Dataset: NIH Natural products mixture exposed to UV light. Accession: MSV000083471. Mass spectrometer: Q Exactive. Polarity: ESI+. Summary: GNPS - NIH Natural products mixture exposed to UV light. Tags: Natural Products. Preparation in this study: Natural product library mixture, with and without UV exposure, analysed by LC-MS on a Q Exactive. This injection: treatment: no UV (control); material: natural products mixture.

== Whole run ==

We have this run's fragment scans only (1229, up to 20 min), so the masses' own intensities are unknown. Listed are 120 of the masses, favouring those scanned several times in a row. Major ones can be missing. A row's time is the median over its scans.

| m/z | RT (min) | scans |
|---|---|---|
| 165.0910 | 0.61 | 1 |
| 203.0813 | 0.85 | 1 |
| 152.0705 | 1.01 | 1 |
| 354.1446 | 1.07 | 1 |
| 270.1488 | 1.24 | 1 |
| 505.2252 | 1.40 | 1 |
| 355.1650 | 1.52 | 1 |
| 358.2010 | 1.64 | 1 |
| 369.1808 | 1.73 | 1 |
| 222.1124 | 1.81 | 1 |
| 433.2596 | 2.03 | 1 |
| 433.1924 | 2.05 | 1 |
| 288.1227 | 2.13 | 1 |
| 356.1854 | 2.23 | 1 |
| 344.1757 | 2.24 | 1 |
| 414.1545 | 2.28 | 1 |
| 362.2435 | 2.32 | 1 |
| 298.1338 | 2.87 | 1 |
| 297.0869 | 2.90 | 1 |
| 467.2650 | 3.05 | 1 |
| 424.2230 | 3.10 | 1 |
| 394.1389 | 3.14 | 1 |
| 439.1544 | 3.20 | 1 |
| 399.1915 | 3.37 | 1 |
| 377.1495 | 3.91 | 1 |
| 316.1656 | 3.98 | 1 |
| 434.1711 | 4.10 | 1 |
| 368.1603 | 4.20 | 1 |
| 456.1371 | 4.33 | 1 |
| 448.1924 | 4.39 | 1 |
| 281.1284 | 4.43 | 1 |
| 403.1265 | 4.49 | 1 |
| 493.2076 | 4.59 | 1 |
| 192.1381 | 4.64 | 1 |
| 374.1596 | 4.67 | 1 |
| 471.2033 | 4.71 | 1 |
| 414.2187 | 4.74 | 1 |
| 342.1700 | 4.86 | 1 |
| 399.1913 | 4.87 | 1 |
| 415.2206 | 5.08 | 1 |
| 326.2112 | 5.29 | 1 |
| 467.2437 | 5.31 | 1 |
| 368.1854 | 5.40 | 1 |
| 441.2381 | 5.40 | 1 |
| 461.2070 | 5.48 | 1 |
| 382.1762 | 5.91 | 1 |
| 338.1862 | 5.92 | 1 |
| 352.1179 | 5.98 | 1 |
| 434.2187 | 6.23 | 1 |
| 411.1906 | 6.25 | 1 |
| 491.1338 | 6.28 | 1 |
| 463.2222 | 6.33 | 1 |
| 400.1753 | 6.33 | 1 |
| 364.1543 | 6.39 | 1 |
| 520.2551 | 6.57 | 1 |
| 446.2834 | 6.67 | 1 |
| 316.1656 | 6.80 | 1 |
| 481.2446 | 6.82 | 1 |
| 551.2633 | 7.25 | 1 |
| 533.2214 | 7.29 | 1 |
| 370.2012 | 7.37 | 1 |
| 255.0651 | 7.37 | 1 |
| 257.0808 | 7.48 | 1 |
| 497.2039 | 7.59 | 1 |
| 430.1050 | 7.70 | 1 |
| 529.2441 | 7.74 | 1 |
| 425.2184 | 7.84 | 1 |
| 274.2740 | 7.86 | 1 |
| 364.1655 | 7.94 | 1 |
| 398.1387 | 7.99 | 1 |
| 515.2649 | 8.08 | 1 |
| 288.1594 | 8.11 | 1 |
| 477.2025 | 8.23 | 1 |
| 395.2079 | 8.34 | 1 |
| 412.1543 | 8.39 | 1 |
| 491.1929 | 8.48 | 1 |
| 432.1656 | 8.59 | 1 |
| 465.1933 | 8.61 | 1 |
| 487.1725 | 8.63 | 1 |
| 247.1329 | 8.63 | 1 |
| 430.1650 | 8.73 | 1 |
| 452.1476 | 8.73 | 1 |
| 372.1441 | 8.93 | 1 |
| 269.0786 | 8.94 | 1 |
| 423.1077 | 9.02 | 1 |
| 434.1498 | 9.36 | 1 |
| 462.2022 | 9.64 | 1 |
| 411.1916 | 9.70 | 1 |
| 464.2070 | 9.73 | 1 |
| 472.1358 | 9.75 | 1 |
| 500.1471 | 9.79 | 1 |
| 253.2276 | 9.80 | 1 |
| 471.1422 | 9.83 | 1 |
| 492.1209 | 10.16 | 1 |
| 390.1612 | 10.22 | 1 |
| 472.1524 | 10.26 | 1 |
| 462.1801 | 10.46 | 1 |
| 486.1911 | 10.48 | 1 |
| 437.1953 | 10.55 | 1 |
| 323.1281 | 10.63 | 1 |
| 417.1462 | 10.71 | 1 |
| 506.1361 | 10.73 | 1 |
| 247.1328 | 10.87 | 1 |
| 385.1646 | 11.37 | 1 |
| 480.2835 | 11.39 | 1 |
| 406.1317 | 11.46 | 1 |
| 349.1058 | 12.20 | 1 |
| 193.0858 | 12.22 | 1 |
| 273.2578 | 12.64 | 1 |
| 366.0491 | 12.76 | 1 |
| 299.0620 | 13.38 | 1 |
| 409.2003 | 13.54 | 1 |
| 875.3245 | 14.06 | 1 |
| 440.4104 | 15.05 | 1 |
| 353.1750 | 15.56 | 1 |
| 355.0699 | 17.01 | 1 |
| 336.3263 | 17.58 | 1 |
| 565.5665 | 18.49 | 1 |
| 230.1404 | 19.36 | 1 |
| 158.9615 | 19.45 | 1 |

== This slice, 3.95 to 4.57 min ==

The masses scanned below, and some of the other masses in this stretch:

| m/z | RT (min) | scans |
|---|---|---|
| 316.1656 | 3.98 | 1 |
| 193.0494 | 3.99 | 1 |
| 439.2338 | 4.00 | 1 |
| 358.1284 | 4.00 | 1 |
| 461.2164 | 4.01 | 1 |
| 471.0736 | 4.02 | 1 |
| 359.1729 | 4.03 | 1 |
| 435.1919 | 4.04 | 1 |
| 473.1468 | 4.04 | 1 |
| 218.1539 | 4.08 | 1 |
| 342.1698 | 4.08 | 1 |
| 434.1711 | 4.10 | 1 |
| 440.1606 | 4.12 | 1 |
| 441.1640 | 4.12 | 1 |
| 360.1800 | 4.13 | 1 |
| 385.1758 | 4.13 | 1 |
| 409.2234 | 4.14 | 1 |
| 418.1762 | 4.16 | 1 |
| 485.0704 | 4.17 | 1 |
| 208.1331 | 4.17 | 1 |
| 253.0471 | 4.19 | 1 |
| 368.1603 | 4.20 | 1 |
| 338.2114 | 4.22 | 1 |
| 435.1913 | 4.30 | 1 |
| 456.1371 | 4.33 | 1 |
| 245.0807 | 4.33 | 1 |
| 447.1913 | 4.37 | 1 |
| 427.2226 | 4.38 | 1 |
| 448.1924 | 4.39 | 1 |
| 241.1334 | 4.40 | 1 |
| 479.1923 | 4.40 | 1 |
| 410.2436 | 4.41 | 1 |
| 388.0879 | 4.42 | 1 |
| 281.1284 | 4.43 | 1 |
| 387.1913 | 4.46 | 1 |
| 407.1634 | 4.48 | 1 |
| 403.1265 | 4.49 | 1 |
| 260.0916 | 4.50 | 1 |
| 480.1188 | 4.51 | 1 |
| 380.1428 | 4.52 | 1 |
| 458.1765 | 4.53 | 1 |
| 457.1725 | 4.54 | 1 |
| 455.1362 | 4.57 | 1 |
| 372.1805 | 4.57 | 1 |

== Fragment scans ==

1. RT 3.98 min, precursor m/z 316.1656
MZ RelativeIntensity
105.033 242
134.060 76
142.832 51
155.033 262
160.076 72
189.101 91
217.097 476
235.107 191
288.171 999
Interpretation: [M+H-H2O]+ of C17H23N3O4; best candidate, uncertain: CC(C)C(NC(=O)N1CC2CC(C1)c1cccc(=O)n1C2)C(=O)O. Estimated probability 0.66. Class: Lupin alkaloids.
Structure candidates for C17H23N3O4 [M+H-H2O]+, most likely first:
- 66% CC(C)C(NC(=O)N1CC2CC(C1)c1cccc(=O)n1C2)C(=O)O
- 34% not listed
Peak formulas, by exact mass:
- 105.033 = C7H5O+
- 134.060 = C8H8NO+
- 155.033 = C5H5N3O3+•
- 160.076 = C10H10NO+
- 189.101 = C11H13N2O+
- 217.097 = C12H13N2O2+ (C5H9NO lost)
- 235.107 = C12H15N2O3+ (C5H7N lost)
- 288.171 = C16H22N3O2+ (CO lost)

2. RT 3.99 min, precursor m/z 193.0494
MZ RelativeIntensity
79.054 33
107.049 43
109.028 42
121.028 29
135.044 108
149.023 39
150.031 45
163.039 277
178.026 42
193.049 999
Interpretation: Composition C10H9O4+; not identified further. Estimated probability 1.00.
Peak formulas, by exact mass:
- 79.054 = C6H7+
- 107.049 = C7H7O+ (C3H2O3 lost)
- 109.028 = C6H5O2+ (C4H4O2 lost)
- 121.028 = C7H5O2+ (C3H4O2 lost)
- 135.044 = C8H7O2+ (C2H2O2 lost)
- 149.023 = C8H5O3+ (C2H4O lost)
- 150.031 = C8H6O3+•
- 163.039 = C9H7O3+ (CH2O lost)
- 178.026 = C9H6O4+•
- 193.049 = precursor

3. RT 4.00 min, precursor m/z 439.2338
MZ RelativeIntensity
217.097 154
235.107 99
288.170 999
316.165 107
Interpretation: Level 3: C24H30N4O4 | [M+H]+ | COc1cccc(NC(=O)C(NC(=O)N2CC3CC(C2)c2cccc(=O)n2C3)C(C)C)c1 or isomer The spectrum does not separate it from COc1ccc(NC(=O)C(NC(=O)N2CC3CC(C2)c2cccc(=O)n2C3)C(C)C)cc1. Compound class: Alkaloids and derivatives / Lupin alkaloids.
Peak formulas, by exact mass:
- 217.097 = C12H13N2O2+
- 235.107 = C12H15N2O3+
- 288.170 = C16H22N3O2+
- 316.165 = C17H22N3O3+

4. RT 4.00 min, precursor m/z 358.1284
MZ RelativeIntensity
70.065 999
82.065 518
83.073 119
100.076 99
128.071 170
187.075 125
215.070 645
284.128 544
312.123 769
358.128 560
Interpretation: Best structure, with high confidence: O=C(O)C1CCCN1C(=O)COc1ccc2c3c(c(=O)oc2c1)CCC3 (C19H19NO6, [M+H]+). Estimated probability 0.96. Class: Carboxylic acids and derivatives.
Structure candidates for C19H19NO6 [M+H]+, most likely first:
- 96% O=C(O)C1CCCN1C(=O)COc1ccc2c3c(c(=O)oc2c1)CCC3
- 4% not listed
Peak formulas, by exact mass:
- 70.065 = C4H8N+ pyrrolinium (proline/pyrrolidine immonium)
- 82.065 = C5H8N+
- 100.076 = C5H10NO+
- 128.071 = C6H10NO2+
- 187.075 = C12H11O2+ (*c1ccc2c3c(c(=O)oc2c1)CCC3)
- 215.070 = C13H11O3+ (*COc1ccc2c3c(c(=O)oc2c1)CCC3)
- 284.128 = C17H18NO3+ (C2H2O3 lost)
- 312.123 = C18H18NO4+ (CH2O2 lost)
- 358.128 = precursor

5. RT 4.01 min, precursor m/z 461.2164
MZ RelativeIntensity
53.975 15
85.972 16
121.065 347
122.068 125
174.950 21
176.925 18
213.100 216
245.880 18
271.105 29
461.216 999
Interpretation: Comes out with scan 3, and the two masses fit one molecule, C24H30N4O4, as [M+H]+ there and [M+Na]+ here. Likely COc1cccc(NC(=O)C(NC(=O)N2CC3CC(C2)c2cccc(=O)n2C3)C(C)C)c1 or a close isomer (C24H30N4O4, [M+Na]+). Estimated probability 0.86. Class: Lupin alkaloids. This ion alone may not settle the call.
Peak formulas, by exact mass:
- 121.065 = C8H9O+
- 213.100 = C11H14N2NaO+
- 271.105 = C13H16N2NaO3+
- 461.216 = precursor

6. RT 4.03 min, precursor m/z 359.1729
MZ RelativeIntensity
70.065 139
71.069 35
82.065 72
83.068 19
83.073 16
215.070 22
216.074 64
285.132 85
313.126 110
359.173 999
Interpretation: Fragments with one fitting formula: 82.065 C5H8N+, 70.065 C4H8N+. No formula scored well. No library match.

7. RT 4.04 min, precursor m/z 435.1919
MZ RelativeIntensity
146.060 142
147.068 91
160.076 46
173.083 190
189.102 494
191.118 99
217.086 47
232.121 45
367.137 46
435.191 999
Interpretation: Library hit: C(Oc1ccc2c(CC)cc(=O)oc2c1C)C(=O)N1CC2CC(C1)c1cccc(=O)n1C2; C25H26N2O5; [M+H]+. Ambiguous: Cc1cc(OCC(=O)N2CC3CC(C2)c2cccc(=O)n2C3)c2c(C)c(C)c(=O)oc2c1 fits too. Belongs to Lupin alkaloids.
Peak formulas, by exact mass:
- 146.060 = C9H8NO+
- 147.068 = C9H9NO+•
- 160.076 = C10H10NO+
- 173.083 = C11H11NO+•
- 189.102 = C11H13N2O+
- 191.118 = C11H15N2O+
- 217.086 = C13H13O3+
- 435.191 = precursor

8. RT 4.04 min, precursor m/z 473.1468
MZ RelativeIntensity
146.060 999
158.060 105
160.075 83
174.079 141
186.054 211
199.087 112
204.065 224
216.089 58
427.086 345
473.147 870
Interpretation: Appears at about the same time as scan 7, and the two masses fit one molecule, C25H26N2O5, as [M+H]+ there and [M+K]+ here. Tentatively CCc1cc(=O)oc2c(C)c(OCC(=O)N3CC4CC(C3)c3cccc(=O)n3C4)ccc12 or a related isomer (C25H26N2O5, [M+K]+). Estimated probability 0.54. Class: Lupin alkaloids. This ion alone may not settle the call.
Peak formulas, by exact mass:
- 146.060 = C9H8NO+
- 158.060 = C10H8NO+
- 160.075 = C10H10NO+
- 174.079 = C10H10N2O+•
- 186.054 = C11H8NO2+
- 199.087 = C12H11N2O+
- 204.065 = C11H10NO3+
- 473.147 = precursor

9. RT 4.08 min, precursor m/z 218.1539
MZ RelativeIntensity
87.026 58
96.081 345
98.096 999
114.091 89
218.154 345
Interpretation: C14H20NO+; most likely C14H19NO as [M+H]+. No structure assigned. Estimated probability 0.95.
Structure candidates for C14H19NO [M+H]+, most likely first:
- 38% 1-phenyl-3-piperidin-1-ylpropan-1-one, O=C(CCN1CCCCC1)c1ccccc1
- 8% 2-(1-methylpiperidin-2-yl)-1-phenylethanone, CN1CCCCC1CC(=O)c1ccccc1
- 54% not listed
Peak formulas, by exact mass:
- 96.081 = C6H10N+
- 98.096 = C6H12N+
- 114.091 = C6H12NO+
- 218.154 = precursor

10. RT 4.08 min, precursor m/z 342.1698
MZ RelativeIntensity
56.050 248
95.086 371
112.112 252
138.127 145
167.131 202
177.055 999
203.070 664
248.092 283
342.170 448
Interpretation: Composition C20H24NO4+; not identified further. Estimated probability 0.99. Class: Coumarins and derivatives.
Peak formulas, by exact mass:
- 56.050 = C3H6N+
- 95.086 = C7H11+
- 112.112 = C7H14N+
- 138.127 = C9H16N+
- 177.055 = C10H9O3+
- 203.070 = C12H11O3+
- 248.092 = C13H14NO4+ (C7H10 lost)
- 342.170 = precursor

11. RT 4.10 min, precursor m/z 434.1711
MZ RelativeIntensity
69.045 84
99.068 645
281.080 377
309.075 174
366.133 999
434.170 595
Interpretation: [M+H]+ of C24H23N3O5, probably COc1ccc(-c2cc(=O)oc3cc(OCC(=O)NCCCn4ccnc4)ccc23)cc1. Estimated probability 0.77. Class: Neoflavonoids.
Structure candidates for C24H23N3O5 [M+H]+, most likely first:
- 77% COc1ccc(-c2cc(=O)oc3cc(OCC(=O)NCCCn4ccnc4)ccc23)cc1
- 23% not listed
Peak formulas, by exact mass:
- 69.045 = C3H5N2+
- 281.080 = C17H13O4+ (*COc1ccc2c(-c3ccc(OC)cc3)cc(=O)oc2c1)
- 309.075 = C18H13O5+ (*C(=O)COc1ccc2c(-c3ccc(OC)cc3)cc(=O)oc2c1)
- 366.133 = C21H20NO5+ (*CCCNC(=O)COc1ccc2c(-c3ccc(OC)cc3)cc(=O)oc2c1)
- 434.170 = precursor

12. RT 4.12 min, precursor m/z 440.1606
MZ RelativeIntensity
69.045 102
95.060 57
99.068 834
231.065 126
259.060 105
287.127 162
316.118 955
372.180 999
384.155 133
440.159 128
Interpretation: Fragments with one fitting formula: 95.060 C5H7N2+, 69.045 C3H5N2+. No formula scored well. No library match.

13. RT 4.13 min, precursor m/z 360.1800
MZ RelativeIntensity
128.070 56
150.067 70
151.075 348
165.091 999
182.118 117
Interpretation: C20H25NO5, [M+H]+: N-(3,4-Dimethoxyphenethyl)-2-(3,4-dimethoxyphenyl)acetamide or an isomer (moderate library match). COc1ccc(CCNC(=O)Cc2ccc(OC)c(OC)c2)cc1OC. Compound class: Benzene and substituted derivatives.
Peak formulas, by exact mass:
- 151.075 = C9H11O2+
- 165.091 = C10H13O2+
- 182.118 = C10H16NO2+

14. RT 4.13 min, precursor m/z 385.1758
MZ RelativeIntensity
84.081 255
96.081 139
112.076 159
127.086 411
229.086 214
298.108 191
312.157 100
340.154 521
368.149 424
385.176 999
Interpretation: Composition C21H25N2O5+; not identified further. Estimated probability 1.00. Class: Coumarins and derivatives.
Peak formulas, by exact mass:
- 84.081 = C5H10N+
- 96.081 = C6H10N+
- 112.076 = C6H10NO+
- 127.086 = C6H11N2O+
- 229.086 = C14H13O3+
- 298.108 = C17H16NO4+ (C4H9NO lost)
- 340.154 = C20H22NO4+ (CH3NO lost)
- 368.149 = C21H22NO5+ (NH3 lost)
- 385.176 = precursor

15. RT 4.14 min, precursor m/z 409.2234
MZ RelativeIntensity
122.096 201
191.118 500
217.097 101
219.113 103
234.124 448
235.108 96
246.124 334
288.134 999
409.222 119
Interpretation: C23H29N4O3+; most likely C23H28N4O3 as [M+H]+. No structure assigned. Estimated probability 1.00. Class: Lupin alkaloids.
Structure candidates for C23H28N4O3 [M+H]+, most likely first:
- 6% Cc1ccc(NC(=O)CCNC(=O)N2CC3CC(C2)c2cccc(=O)n2C3)c(C)c1
- 4% Cc1ccc(C)c(NC(=O)CCNC(=O)N2CC3CC(C2)c2cccc(=O)n2C3)c1
- 90% not listed
Peak formulas, by exact mass:
- 122.096 = C8H12N+
- 191.118 = C11H15N2O+
- 217.097 = C12H13N2O2+
- 219.113 = C12H15N2O2+
- 234.124 = C12H16N3O2+
- 235.108 = C12H15N2O3+
- 246.124 = C13H16N3O2+
- 288.134 = C15H18N3O3+
- 409.222 = precursor

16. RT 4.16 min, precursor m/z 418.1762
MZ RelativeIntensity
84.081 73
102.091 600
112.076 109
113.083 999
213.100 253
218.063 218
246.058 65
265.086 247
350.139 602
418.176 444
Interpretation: [M+H]+ of C24H23N3O4, probably CC(Oc1ccc2c(-c3ccccc3)cc(=O)oc2c1)C(=O)NCCCn1ccnc1. Estimated probability 0.75. Class: Neoflavonoids.
Structure candidates for C24H23N3O4 [M+H]+, most likely first:
- 75% CC(Oc1ccc2c(-c3ccccc3)cc(=O)oc2c1)C(=O)NCCCn1ccnc1
- 25% not listed
Peak formulas, by exact mass:
- 84.081 = C5H10N+
- 102.091 = C5H12NO+
- 112.076 = C6H10NO+
- 213.100 = C10H15NO4+•
- 265.086 = C17H13O3+ (*C(C)Oc1ccc2c(-c3ccccc3)cc(=O)oc2c1)
- 350.139 = C21H20NO4+ (*CCCNC(=O)C(C)Oc1ccc2c(-c3ccccc3)cc(=O)oc2c1)
- 418.176 = precursor

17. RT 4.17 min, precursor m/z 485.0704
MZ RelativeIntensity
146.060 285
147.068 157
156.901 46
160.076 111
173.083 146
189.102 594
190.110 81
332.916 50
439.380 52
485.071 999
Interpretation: Level 3: C23H21BrN2O5 | [M+H]+ | Cc1c(Br)c(=O)oc2cc(OCC(=O)N3CC4CC(C3)c3cccc(=O)n3C4)ccc12 or isomer. (Alkaloids and derivatives / Lupin alkaloids).
Peak formulas, by exact mass:
- 146.060 = C9H8NO+
- 147.068 = C9H9NO+•
- 160.076 = C10H10NO+
- 173.083 = C11H11NO+•
- 189.102 = C11H13N2O+
- 190.110 = C11H14N2O+•
- 485.071 = precursor

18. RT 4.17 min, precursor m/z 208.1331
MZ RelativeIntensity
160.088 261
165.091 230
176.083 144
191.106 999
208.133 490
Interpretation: Composition C12H18NO2+; not identified further. Estimated probability 1.00. Class: Tetrahydroisoquinolines.
Peak formulas, by exact mass:
- 160.088 = C11H12O+•
- 165.091 = C10H13O2+ (C2H5N lost)
- 176.083 = C11H12O2+•
- 191.106 = C12H15O2+ (NH3 lost)
- 208.133 = precursor

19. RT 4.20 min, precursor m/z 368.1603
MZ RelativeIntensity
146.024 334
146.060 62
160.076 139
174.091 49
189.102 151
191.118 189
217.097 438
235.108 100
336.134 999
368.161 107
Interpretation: [M+H]+ of C20H21N3O4; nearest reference COC(=O)c1ccccc1NC(=O)N1CC2CC(C1)c1cccc(=O)n1C2, or a close isomer. The isomer COC(=O)c1cccc(NC(=O)N2CC3CC(C2)c2cccc(=O)n2C3)c1 fits about as well. Compound class: Alkaloids and derivatives / Lupin alkaloids.
Peak formulas, by exact mass:
- 146.060 = C9H8NO+
- 160.076 = C10H10NO+
- 174.091 = C11H12NO+
- 189.102 = C11H13N2O+
- 191.118 = C11H15N2O+
- 217.097 = C12H13N2O2+
- 235.108 = C12H15N2O3+
- 336.134 = C19H18N3O3+ (CH4O lost)
- 368.161 = precursor

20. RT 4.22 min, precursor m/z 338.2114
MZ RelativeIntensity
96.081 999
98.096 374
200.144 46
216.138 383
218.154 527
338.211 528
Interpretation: [M+H]+ of lobeline (C22H27NO2); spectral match. CN1C(CC(=O)c2ccccc2)CCCC1CC(O)c1ccccc1. (Organic oxygen compounds / Organooxygen compounds).
Peak formulas, by exact mass:
- 96.081 = C6H10N+
- 98.096 = C6H12N+
- 200.144 = C14H18N+
- 216.138 = C14H18NO+
- 218.154 = C14H20NO+
- 338.211 = precursor

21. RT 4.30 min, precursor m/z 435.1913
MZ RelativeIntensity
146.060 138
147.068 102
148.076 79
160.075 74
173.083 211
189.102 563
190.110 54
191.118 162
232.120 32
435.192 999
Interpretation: Composition C25H27N2O5+; not identified further. Estimated probability 0.99. Class: Lupin alkaloids.
Peak formulas, by exact mass:
- 146.060 = C9H8NO+
- 147.068 = C9H9NO+•
- 148.076 = C9H10NO+
- 160.075 = C10H10NO+
- 173.083 = C11H11NO+•
- 189.102 = C11H13N2O+
- 191.118 = C11H15N2O+
- 435.192 = precursor

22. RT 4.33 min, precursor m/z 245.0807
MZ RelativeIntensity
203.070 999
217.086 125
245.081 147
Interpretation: C14H13O4+; most likely C14H12O4 as [M+H]+. No structure assigned. Estimated probability 0.85.
Peak formulas, by exact mass:
- 203.070 = C12H11O3+ (C2H2O lost)
- 217.086 = C13H13O3+ (CO lost)
- 245.081 = precursor

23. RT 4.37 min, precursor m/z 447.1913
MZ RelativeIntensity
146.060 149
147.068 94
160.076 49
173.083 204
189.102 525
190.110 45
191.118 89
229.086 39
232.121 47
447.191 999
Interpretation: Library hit: Cc1c(OCC(=O)N2CC3CC(C2)c2cccc(=O)n2C3)ccc2c3c(c(=O)oc12)CCC3; C26H26N2O5; [M+H]+. The spectrum does not separate it from O=C(COc1ccc2c3c(c(=O)oc2c1)CCCC3)N1CC2CC(C1)c1cccc(=O)n1C2. Class: Lupin alkaloids.
Peak formulas, by exact mass:
- 146.060 = C9H8NO+
- 147.068 = C9H9NO+•
- 160.076 = C10H10NO+
- 173.083 = C11H11NO+•
- 189.102 = C11H13N2O+
- 191.118 = C11H15N2O+
- 229.086 = C14H13O3+
- 447.191 = precursor

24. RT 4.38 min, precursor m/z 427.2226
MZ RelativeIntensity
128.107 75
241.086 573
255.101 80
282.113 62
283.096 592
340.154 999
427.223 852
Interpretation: C24H31N2O5+; most likely C24H30N2O5 as [M+H]+. No structure assigned. Estimated probability 0.97. Class: Coumarins and derivatives.
Structure candidates for C24H30N2O5 [M+H]+, most likely first:
- 12% Cc1oc2cc3oc(=O)c(CCC(=O)NCCCN4CCOCC4)c(C)c3cc2c1C
- 8% Cc1coc2c(C)c3oc(=O)c(CCC(=O)NCCCN4CCOCC4)c(C)c3cc12
- 80% not listed
Peak formulas, by exact mass:
- 128.107 = C7H14NO+
- 241.086 = C15H13O3+
- 255.101 = C16H15O3+
- 282.113 = C17H16NO3+
- 283.096 = C17H15O4+
- 340.154 = C20H22NO4+ (C4H9NO lost)
- 427.223 = precursor

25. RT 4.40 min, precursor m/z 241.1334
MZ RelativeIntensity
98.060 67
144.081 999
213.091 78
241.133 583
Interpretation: C15H17N2O+; most likely C15H16N2O as [M+H]+. No structure assigned. Estimated probability 0.74. Class: Indoles and derivatives.
Structure candidates for C15H16N2O [M+H]+, most likely first:
- 11% 2,4,6,7,12,12b-hexahydro-1H-indolo[2,3-a]quinolizin-3-one, O=C1CCC2c3[nH]c4ccccc4c3CCN2C1
- 4% N-[2-(1H-indol-3-yl)ethyl]pent-4-ynamide, C#CCCC(=O)NCCc1c[nH]c2ccccc12
- 85% not listed
Peak formulas, by exact mass:
- 98.060 = C5H8NO+
- 144.081 = C10H10N+ (C5H7NO lost)
- 241.133 = precursor

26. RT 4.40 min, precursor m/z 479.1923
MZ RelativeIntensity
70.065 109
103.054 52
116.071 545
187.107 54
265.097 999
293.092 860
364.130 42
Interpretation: [M+H]+ of C25H26N4O6; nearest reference C(Cc1ccccc1)(C(=O)NC(C)C(=O)N1CCCC1C(=O)O)n1c(=O)[nH]c2ccccc2c1=O, or a close isomer. Compound class: Carboxylic acids and derivatives.
Peak formulas, by exact mass:
- 103.054 = C8H7+
- 116.071 = C5H10NO2+
- 265.097 = C16H13N2O2+
- 293.092 = C17H13N2O3+

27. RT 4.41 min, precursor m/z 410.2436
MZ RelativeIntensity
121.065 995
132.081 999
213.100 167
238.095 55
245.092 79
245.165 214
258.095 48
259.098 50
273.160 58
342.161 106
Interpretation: C24H32N3O3+; most likely C24H31N3O3 as [M+H]+. No structure assigned. Estimated probability 0.96. Class: Carboxylic acids and derivatives.
Structure candidates for C24H31N3O3 [M+H]+, most likely first:
- 7% COc1ccc(CNC(=O)C(CC(C)C)NC(=O)C2Cc3ccccc3CN2)cc1
- 3% CCC(C)C(NC(=O)C1Cc2ccccc2CN1)C(=O)NCc1ccc(OC)cc1
- 90% not listed
Peak formulas, by exact mass:
- 121.065 = C8H9O+
- 132.081 = C9H10N+
- 245.092 = C13H13N2O3+
- 245.165 = C15H21N2O+
- 273.160 = C16H21N2O2+

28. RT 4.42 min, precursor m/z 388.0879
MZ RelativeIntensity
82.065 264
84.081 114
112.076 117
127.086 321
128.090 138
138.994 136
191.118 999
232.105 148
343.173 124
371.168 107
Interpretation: Tentatively O=C(NC(=S)N1CC2CC(C1)c1cccc(=O)n1C2)c1ccc(Cl)cc1 or a related isomer (C19H18ClN3O2S, [M+H]+). Estimated probability 0.67.
Structure candidates for C19H18ClN3O2S [M+H]+, most likely first:
- 47% O=C(NC(=S)N1CC2CC(C1)c1cccc(=O)n1C2)c1ccc(Cl)cc1
- 53% not listed
Peak formulas, by exact mass:
- 82.065 = C5H8N+
- 84.081 = C5H10N+
- 112.076 = C6H10NO+
- 127.086 = C6H11N2O+
- 138.994 = C7H4ClO+
- 191.118 = C11H15N2O+

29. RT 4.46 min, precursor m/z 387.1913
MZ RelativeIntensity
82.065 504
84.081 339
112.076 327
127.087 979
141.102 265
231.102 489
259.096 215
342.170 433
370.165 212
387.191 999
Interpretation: CCCc1cc(=O)oc2c(C)c(OCC(=O)N3CCC(C(N)=O)CC3)ccc12 or a close isomer (C21H26N2O5, [M+H]+). Estimated probability 0.90. Class: Coumarins and derivatives.
Peak formulas, by exact mass:
- 82.065 = C5H8N+
- 84.081 = C5H10N+
- 112.076 = C6H10NO+
- 127.087 = C6H11N2O+
- 141.102 = C7H13N2O+
- 231.102 = C14H15O3+
- 259.096 = C15H15O4+
- 342.170 = C20H24NO4+ (CH3NO lost)
- 370.165 = C21H24NO5+ (NH3 lost)
- 387.191 = precursor

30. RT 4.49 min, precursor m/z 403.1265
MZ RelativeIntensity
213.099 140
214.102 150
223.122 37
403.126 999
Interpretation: Ion formula probably C21H20N2NaO5+. Estimated probability 0.51.
Peak formulas, by exact mass:
- 213.099 = C11H14N2NaO+
- 223.122 = C15H15N2+
- 403.126 = precursor

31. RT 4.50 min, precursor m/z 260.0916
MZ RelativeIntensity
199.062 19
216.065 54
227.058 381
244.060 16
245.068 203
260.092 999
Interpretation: Skimmianine, C14H13NO4, [M+H]+, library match (level 2). SMILES COc1ccc2c(OC)c3ccoc3nc2c1OC. (Organoheterocyclic compounds / Quinolines and derivatives).
Peak formulas, by exact mass:
- 216.065 = C12H10NO3+ (C2H4O lost)
- 227.058 = C13H9NO3+•
- 244.060 = C13H10NO4+ (CH4 lost)
- 245.068 = C13H11NO4+•
- 260.092 = precursor

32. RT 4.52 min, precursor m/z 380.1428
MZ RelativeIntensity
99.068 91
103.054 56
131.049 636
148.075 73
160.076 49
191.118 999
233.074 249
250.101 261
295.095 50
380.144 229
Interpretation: C21H21N3O2S, [M+H]+: O=C(C=Cc1ccccc1)NC(=S)N1CC2CC(C1)c1cccc(=O)n1C2 or an isomer (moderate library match). Class: Lupin alkaloids.
Peak formulas, by exact mass:
- 103.054 = C8H7+
- 131.049 = C9H7O+
- 148.075 = C9H10NO+
- 160.076 = C10H10NO+
- 191.118 = C11H15N2O+
- 233.074 = C12H13N2OS+
- 250.101 = C12H16N3OS+
- 380.144 = precursor

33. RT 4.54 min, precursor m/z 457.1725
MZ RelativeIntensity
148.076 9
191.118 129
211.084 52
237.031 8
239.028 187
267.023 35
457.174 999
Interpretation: Ion formula probably C25H26N2NaO5+. This ion alone may not settle the call.

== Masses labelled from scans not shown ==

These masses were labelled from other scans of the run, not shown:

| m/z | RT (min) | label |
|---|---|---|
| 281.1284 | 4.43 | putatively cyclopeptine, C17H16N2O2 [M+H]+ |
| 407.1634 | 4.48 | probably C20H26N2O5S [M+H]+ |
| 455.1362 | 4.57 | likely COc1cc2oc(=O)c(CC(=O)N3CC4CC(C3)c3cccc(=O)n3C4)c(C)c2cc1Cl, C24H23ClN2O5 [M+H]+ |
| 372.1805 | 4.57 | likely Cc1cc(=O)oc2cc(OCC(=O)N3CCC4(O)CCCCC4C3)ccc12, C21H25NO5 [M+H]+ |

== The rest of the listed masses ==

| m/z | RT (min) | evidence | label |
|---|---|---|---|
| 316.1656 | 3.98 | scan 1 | tentatively CC(C)C(NC(=O)N1CC2CC(C1)c1cccc(=O)n1C2)C(=O)O, C17H23N3O4 [M+H-H2O]+ |
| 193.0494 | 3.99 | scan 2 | C10H9O4+ |
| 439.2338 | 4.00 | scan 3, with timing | probably [M+H]+ of the molecule that gives 461.2164 (C24H30N4O4) |
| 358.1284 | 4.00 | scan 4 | O=C(O)C1CCCN1C(=O)COc1ccc2c3c(c(=O)oc2c1)CCC3, C19H19NO6 [M+H]+ |
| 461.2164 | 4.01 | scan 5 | likely COc1cccc(NC(=O)C(NC(=O)N2CC3CC(C2)c2cccc(=O)n2C3)C(C)C)c1 or an isomer, C24H30N4O4 [M+Na]+ |
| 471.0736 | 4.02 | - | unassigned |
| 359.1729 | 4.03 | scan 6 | unassigned |
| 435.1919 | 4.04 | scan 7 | putatively CCc1cc(=O)oc2c(C)c(OCC(=O)N3CC4CC(C3)c3cccc(=O)n3C4)ccc12 or an isomer, C25H26N2O5 [M+H]+ |
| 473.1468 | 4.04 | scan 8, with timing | probably [M+K]+ of the molecule that gives 435.1919 (C25H26N2O5) |
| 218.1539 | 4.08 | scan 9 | probably C14H19NO [M+H]+ |
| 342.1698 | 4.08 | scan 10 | C20H24NO4+ |
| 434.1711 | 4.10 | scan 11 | likely COc1ccc(-c2cc(=O)oc3cc(OCC(=O)NCCCn4ccnc4)ccc23)cc1, C24H23N3O5 [M+H]+ |
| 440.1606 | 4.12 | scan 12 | unassigned |
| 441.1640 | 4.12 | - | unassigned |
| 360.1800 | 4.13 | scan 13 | tentatively N-(3,4-Dimethoxyphenethyl)-2-(3,4-dimethoxyphenyl)acetamide or an isomer, C20H25NO5 [M+H]+ |
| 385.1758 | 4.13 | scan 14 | C21H25N2O5+ |
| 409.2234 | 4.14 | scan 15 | probably C23H28N4O3 [M+H]+ |
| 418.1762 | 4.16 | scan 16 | likely CC(Oc1ccc2c(-c3ccccc3)cc(=O)oc2c1)C(=O)NCCCn1ccnc1, C24H23N3O4 [M+H]+ |
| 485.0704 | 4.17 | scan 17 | tentatively Cc1c(Br)c(=O)oc2cc(OCC(=O)N3CC4CC(C3)c3cccc(=O)n3C4)ccc12 or an isomer, C23H21BrN2O5 [M+H]+ |
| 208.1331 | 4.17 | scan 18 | C12H18NO2+ |
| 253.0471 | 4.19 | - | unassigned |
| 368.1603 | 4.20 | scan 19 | tentatively COC(=O)c1ccccc1NC(=O)N1CC2CC(C1)c1cccc(=O)n1C2 or an isomer, C20H21N3O4 [M+H]+ |
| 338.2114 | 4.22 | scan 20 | putatively lobeline, C22H27NO2 [M+H]+ |
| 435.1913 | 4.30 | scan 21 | C25H27N2O5+ |
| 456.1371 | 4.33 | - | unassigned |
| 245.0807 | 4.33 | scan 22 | probably C14H12O4 [M+H]+ |
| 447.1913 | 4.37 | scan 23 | putatively Cc1c(OCC(=O)N2CC3CC(C2)c2cccc(=O)n2C3)ccc2c3c(c(=O)oc12)CCC3 or an isomer, C26H26N2O5 [M+H]+ |
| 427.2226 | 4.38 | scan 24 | probably C24H30N2O5 [M+H]+ |
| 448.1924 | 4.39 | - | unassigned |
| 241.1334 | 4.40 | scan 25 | probably C15H16N2O [M+H]+ |
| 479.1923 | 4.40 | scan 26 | tentatively CC(NC(=O)C(Cc1ccccc1)n1c(=O)[nH]c2ccccc2c1=O)C(=O)N1CCCC1C(=O)O or an isomer, C25H26N4O6 [M+H]+ |
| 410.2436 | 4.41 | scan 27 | probably C24H31N3O3 [M+H]+ |
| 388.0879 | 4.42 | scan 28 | tentatively O=C(NC(=S)N1CC2CC(C1)c1cccc(=O)n1C2)c1ccc(Cl)cc1 or an isomer, C19H18ClN3O2S [M+H]+ |
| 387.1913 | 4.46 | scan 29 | CCCc1cc(=O)oc2c(C)c(OCC(=O)N3CCC(C(N)=O)CC3)ccc12 or an isomer, C21H26N2O5 [M+H]+ |
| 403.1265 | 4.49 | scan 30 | tentatively C21H20N2NaO5+ |
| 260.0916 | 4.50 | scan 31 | putatively Skimmianine, C14H13NO4 [M+H]+ |
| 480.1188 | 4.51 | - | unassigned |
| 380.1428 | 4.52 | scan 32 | tentatively O=C(C=Cc1ccccc1)NC(=S)N1CC2CC(C1)c1cccc(=O)n1C2 or an isomer, C21H21N3O2S [M+H]+ |
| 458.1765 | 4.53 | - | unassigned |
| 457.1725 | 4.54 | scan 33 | tentatively C25H26N2NaO5+ |

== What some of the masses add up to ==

- At 4.01 min, 2 masses probably come from one molecule, likely COc1cccc(NC(=O)C(NC(=O)N2CC3CC(C2)c2cccc(=O)n2C3)C(C)C)c1 or an isomer (C24H30N4O4): 461.2164 [M+Na]+ and 439.2338 [M+H]+.
- At 4.04 min, 2 masses probably come from one molecule, putatively CCc1cc(=O)oc2c(C)c(OCC(=O)N3CC4CC(C3)c3cccc(=O)n3C4)ccc12 or an isomer (C25H26N2O5): 435.1919 [M+H]+ and 473.1468 [M+K]+.